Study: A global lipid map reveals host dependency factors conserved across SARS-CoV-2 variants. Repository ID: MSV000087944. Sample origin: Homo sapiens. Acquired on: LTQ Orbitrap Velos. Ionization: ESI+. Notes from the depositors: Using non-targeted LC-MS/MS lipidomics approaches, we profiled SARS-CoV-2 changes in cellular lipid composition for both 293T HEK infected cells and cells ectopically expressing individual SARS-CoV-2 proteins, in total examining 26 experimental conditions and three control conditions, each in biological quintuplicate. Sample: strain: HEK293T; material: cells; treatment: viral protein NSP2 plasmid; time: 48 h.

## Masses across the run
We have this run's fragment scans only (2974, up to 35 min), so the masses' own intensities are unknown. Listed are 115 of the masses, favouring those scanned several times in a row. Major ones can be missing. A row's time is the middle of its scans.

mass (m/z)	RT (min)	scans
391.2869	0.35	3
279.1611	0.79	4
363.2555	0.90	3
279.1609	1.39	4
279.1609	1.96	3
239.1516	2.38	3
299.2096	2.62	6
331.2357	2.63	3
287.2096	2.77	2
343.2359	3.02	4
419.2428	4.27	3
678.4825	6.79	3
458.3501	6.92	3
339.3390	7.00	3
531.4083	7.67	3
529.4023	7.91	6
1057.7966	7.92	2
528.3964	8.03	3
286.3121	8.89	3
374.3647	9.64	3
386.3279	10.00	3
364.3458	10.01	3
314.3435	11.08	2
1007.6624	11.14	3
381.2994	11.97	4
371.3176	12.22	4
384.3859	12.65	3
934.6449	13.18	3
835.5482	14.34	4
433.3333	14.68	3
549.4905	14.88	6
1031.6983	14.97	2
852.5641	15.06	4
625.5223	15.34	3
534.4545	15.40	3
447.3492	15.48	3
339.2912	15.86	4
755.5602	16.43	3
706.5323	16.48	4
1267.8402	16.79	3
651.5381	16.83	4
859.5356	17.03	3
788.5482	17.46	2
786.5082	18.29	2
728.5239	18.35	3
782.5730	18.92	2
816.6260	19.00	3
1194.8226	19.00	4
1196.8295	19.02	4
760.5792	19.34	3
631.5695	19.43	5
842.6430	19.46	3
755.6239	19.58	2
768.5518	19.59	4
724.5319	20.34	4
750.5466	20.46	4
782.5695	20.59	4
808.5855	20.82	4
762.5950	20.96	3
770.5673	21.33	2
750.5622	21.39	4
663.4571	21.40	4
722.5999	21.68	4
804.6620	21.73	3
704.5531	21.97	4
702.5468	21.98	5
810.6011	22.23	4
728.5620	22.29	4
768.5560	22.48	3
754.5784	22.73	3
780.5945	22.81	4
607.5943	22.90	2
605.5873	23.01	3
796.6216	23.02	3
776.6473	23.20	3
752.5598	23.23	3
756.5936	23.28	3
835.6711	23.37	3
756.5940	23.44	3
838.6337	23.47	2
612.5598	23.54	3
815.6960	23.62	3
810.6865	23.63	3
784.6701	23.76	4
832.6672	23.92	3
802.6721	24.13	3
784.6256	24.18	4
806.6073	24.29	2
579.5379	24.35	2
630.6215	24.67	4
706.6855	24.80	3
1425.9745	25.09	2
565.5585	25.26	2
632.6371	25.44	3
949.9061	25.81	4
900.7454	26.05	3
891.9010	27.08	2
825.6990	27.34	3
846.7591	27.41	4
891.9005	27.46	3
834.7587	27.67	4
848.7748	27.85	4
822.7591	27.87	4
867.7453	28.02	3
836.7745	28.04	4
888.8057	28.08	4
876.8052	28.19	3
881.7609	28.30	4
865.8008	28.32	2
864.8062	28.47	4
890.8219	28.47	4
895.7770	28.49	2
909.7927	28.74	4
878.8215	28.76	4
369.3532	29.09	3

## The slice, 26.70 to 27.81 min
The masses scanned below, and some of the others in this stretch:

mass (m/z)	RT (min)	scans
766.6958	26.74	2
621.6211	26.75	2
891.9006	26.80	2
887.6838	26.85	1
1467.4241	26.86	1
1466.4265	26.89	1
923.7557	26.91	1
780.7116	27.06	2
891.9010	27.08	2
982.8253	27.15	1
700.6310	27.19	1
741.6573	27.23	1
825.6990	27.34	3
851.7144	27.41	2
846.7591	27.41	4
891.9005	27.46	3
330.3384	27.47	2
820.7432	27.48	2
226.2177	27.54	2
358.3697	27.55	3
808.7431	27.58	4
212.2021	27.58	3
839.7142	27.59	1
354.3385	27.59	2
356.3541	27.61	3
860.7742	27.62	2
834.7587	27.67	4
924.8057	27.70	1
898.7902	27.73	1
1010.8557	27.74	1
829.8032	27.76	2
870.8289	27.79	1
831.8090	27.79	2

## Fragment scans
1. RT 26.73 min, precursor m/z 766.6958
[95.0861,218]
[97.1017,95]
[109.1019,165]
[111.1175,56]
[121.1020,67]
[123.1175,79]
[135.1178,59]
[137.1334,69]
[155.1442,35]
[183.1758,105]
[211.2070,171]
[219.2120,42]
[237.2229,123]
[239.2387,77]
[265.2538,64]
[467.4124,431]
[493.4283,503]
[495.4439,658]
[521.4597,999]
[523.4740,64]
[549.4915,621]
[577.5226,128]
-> Lipid: TG 44:1 (C47H88O6, [M+NH4]+). Only the total of carbons and double bonds is known.

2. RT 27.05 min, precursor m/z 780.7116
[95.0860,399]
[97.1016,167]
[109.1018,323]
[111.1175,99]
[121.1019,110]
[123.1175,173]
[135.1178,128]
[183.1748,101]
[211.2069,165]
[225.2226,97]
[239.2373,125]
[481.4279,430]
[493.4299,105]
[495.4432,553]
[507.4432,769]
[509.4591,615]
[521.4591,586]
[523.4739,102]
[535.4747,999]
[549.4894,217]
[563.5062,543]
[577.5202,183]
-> triacylglycerol; TG 45:1; C48H90O6; [M+NH4]+.

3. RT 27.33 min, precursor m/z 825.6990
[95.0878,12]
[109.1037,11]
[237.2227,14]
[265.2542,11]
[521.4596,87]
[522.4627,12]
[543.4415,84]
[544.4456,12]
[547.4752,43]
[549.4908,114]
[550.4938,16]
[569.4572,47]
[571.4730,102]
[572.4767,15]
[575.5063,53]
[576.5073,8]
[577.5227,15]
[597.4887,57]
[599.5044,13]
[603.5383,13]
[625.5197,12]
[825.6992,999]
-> Assigned product ions: 571.4730 C35H64NaO4+, 549.4908 C35H65O4+, 543.4415 C33H60NaO4+, 521.4596 C33H61O4+. Likely formula C51H94O6 ([M+Na]+, ion C51H94NaO6+). Estimated probability 0.98. Class: Glycerolipids.

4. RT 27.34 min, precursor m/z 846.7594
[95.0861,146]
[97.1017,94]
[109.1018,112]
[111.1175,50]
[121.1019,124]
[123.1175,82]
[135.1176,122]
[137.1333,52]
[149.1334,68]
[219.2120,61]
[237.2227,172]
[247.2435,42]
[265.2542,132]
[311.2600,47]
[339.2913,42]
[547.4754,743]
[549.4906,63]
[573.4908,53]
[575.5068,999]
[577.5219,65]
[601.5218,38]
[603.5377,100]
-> Fragment formulas: 575.5068 C37H67O4+, 547.4754 C35H63O4+, 237.2227 C16H29O+. [M+NH4]+ of TG 50:3, C53H96O6 (rule-based lipid annotation). Only the total of carbons and double bonds is known.

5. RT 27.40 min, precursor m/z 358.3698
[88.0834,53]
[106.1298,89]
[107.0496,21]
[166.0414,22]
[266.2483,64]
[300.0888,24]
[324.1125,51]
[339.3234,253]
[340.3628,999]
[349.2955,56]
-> Ion formula probably C22H48NO2+.

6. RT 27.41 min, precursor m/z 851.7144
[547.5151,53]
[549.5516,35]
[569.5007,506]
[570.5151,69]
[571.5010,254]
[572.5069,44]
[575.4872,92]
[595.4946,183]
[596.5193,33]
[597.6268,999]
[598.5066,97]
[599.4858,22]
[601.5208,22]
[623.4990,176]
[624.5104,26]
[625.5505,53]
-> Appears at about the same time as scan 4, and the two masses fit one molecule, C53H96O6, as [M+NH4]+ there and [M+Na]+ here. The ion is then C53H96NaO6+.

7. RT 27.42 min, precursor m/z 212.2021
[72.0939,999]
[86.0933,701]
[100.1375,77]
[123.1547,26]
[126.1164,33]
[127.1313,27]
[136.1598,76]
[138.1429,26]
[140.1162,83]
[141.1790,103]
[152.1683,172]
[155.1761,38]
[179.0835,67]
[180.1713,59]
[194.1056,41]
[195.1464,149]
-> Ion formula probably C13H26NO+. This scan alone may not settle the call. Much of the strong signal is not assigned to this ion.

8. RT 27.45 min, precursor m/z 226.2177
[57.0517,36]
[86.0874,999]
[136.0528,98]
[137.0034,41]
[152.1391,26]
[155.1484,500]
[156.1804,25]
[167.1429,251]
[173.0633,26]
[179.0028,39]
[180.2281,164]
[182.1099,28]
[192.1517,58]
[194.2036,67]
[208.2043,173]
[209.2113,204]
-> Neutral losses: C3H9N to 167.1429. Ion formula probably C14H28NO+. This scan alone may not settle the call. Much of the strong signal is not assigned to this ion.

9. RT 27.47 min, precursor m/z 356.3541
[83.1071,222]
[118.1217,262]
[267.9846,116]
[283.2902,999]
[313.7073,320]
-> Ion formula probably C22H46NO2+.

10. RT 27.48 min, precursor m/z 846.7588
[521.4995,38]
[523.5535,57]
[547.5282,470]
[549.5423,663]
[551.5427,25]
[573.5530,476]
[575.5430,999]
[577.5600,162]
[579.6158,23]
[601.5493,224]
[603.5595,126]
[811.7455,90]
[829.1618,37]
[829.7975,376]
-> Fragments: 577.5600 C38H73O3+, 575.5430 C38H71O3+. Ion formula probably C53H100NO6+. Estimated probability 0.80.

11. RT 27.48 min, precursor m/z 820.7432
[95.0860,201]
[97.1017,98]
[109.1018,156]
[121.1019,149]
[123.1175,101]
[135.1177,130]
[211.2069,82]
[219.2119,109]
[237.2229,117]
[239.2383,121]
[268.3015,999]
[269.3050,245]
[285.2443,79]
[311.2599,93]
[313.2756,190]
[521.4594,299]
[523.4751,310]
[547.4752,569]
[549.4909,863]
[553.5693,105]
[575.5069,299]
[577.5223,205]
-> Ion formula C51H98NO6+; adduct and structure open. Estimated probability 1.00. Class: Glycerolipids.

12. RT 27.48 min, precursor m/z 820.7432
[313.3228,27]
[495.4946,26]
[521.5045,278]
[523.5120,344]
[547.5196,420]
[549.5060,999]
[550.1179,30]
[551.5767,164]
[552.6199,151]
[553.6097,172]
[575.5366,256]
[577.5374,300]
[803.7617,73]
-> Ion formula probably C51H98NO6+.

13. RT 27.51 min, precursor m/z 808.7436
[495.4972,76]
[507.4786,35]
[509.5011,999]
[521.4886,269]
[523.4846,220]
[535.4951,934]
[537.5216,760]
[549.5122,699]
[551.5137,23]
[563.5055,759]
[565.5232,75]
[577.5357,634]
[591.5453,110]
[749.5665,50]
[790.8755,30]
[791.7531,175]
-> Ion formula C50H98NO6+; adduct and structure open.

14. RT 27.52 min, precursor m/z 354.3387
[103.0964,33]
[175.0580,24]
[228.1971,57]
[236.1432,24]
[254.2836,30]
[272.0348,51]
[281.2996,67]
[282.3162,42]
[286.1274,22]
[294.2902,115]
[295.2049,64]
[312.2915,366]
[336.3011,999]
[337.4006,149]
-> Neutral losses: C3H6 to 312.2915. Ion formula probably C22H44NO2+.

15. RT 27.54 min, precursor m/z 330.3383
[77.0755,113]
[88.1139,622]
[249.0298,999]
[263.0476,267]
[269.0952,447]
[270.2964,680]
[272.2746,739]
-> Ion formula probably C20H44NO2+. Much of the strong signal is not assigned to this ion.

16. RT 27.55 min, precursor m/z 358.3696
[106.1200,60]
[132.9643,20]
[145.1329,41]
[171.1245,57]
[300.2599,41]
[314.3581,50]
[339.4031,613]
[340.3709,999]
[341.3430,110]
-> Neutral losses: NH3 to 341.3430. Ion formula probably C22H48NO2+. This scan alone may not settle the call. Much of the strong signal is not assigned to this ion.

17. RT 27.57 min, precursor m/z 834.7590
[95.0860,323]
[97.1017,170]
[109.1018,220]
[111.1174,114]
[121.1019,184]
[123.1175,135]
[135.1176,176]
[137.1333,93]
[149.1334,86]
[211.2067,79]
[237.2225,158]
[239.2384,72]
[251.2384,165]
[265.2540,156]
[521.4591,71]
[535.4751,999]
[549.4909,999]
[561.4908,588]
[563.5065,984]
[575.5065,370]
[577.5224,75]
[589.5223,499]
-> Level 3: TG 49:2 | C52H96O6 | [M+NH4]+.

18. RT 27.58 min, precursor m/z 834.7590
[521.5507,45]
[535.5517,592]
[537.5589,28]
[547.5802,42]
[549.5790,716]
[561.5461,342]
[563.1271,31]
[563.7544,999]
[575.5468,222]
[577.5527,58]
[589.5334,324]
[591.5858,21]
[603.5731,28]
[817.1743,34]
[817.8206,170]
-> Ion formula probably C52H100NO6+.

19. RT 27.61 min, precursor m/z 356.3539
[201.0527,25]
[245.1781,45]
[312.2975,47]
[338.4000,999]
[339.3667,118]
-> Ion formula C22H46NO2+; adduct and structure open. Much of the strong signal is not assigned to this ion.

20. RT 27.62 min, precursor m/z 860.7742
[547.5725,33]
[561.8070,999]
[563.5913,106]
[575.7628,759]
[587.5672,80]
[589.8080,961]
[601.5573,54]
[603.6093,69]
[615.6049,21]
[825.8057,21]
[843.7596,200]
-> Fragments: 603.6093 C41H79O2+, 601.5573 C40H73O3+. Ion formula probably C54H102NO6+. Much of the strong signal is not assigned to this ion.

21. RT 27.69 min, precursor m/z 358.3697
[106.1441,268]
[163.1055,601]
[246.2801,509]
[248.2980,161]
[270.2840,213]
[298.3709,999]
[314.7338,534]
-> Ion formula probably C22H48NO2+.

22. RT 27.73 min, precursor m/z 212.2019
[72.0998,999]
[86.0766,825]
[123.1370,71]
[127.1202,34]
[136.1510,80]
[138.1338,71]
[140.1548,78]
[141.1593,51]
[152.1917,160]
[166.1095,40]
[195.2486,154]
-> Ion formula probably C13H26NO+. Much of the strong signal is not assigned to this ion.

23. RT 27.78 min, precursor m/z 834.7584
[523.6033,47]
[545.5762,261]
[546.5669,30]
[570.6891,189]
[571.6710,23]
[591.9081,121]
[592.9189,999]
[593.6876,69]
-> Ion formula probably C52H100NO6+. Much of the strong signal is not assigned to this ion.

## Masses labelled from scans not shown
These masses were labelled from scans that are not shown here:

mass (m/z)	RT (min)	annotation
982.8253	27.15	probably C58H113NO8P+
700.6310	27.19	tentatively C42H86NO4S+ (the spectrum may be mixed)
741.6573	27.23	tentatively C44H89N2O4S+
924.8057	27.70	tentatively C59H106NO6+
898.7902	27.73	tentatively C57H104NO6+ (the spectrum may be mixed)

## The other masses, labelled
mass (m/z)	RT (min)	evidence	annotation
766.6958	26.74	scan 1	TG 44:1, C47H88O6 [M+NH4]+
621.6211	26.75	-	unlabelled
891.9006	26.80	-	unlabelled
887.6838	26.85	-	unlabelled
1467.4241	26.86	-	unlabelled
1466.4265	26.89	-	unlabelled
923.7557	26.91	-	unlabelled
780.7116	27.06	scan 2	TG 45:1, C48H90O6 [M+NH4]+
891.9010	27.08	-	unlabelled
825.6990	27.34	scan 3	probably C51H94O6 [M+Na]+
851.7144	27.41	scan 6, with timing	probably [M+Na]+ of the molecule that gives 846.7591 (TG 50:3)
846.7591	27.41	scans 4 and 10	TG 50:3, C53H96O6 [M+NH4]+
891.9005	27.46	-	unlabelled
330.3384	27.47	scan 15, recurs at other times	tentatively C20H44NO2+ (the spectrum may be mixed) (perhaps background, or a peak's tail)
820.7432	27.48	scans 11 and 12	C51H98NO6+
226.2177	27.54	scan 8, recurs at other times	tentatively C14H28NO+ (the spectrum may be mixed) (perhaps background, or a peak's tail)
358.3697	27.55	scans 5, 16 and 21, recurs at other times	tentatively C22H48NO2+ (perhaps background, or a peak's tail)
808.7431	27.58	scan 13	probably C50H98NO6+
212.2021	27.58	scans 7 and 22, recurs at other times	tentatively C13H26NO+ (the spectrum may be mixed) (perhaps background, or a peak's tail)
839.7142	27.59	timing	probably [M+Na]+ of the molecule that gives 834.7587 (TG 49:2)
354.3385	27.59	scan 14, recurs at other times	tentatively C22H44NO2+ (perhaps background, or a peak's tail)
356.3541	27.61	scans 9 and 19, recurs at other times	tentatively C22H46NO2+ (perhaps background, or a peak's tail)
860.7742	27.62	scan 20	tentatively C54H102NO6+ (the spectrum may be mixed)
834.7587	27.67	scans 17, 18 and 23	TG 49:2, C52H96O6 [M+NH4]+
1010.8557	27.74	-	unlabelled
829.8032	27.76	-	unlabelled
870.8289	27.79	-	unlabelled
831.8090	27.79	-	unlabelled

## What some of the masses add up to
- At 27.41 min, 2 masses probably come from one molecule, TG 50:3 (C53H96O6): 846.7591 [M+NH4]+ and 851.7144 [M+Na]+.
- At 27.67 min, 2 masses probably come from one molecule, TG 49:2 (C52H96O6): 834.7587 [M+NH4]+ and 839.7142 [M+Na]+.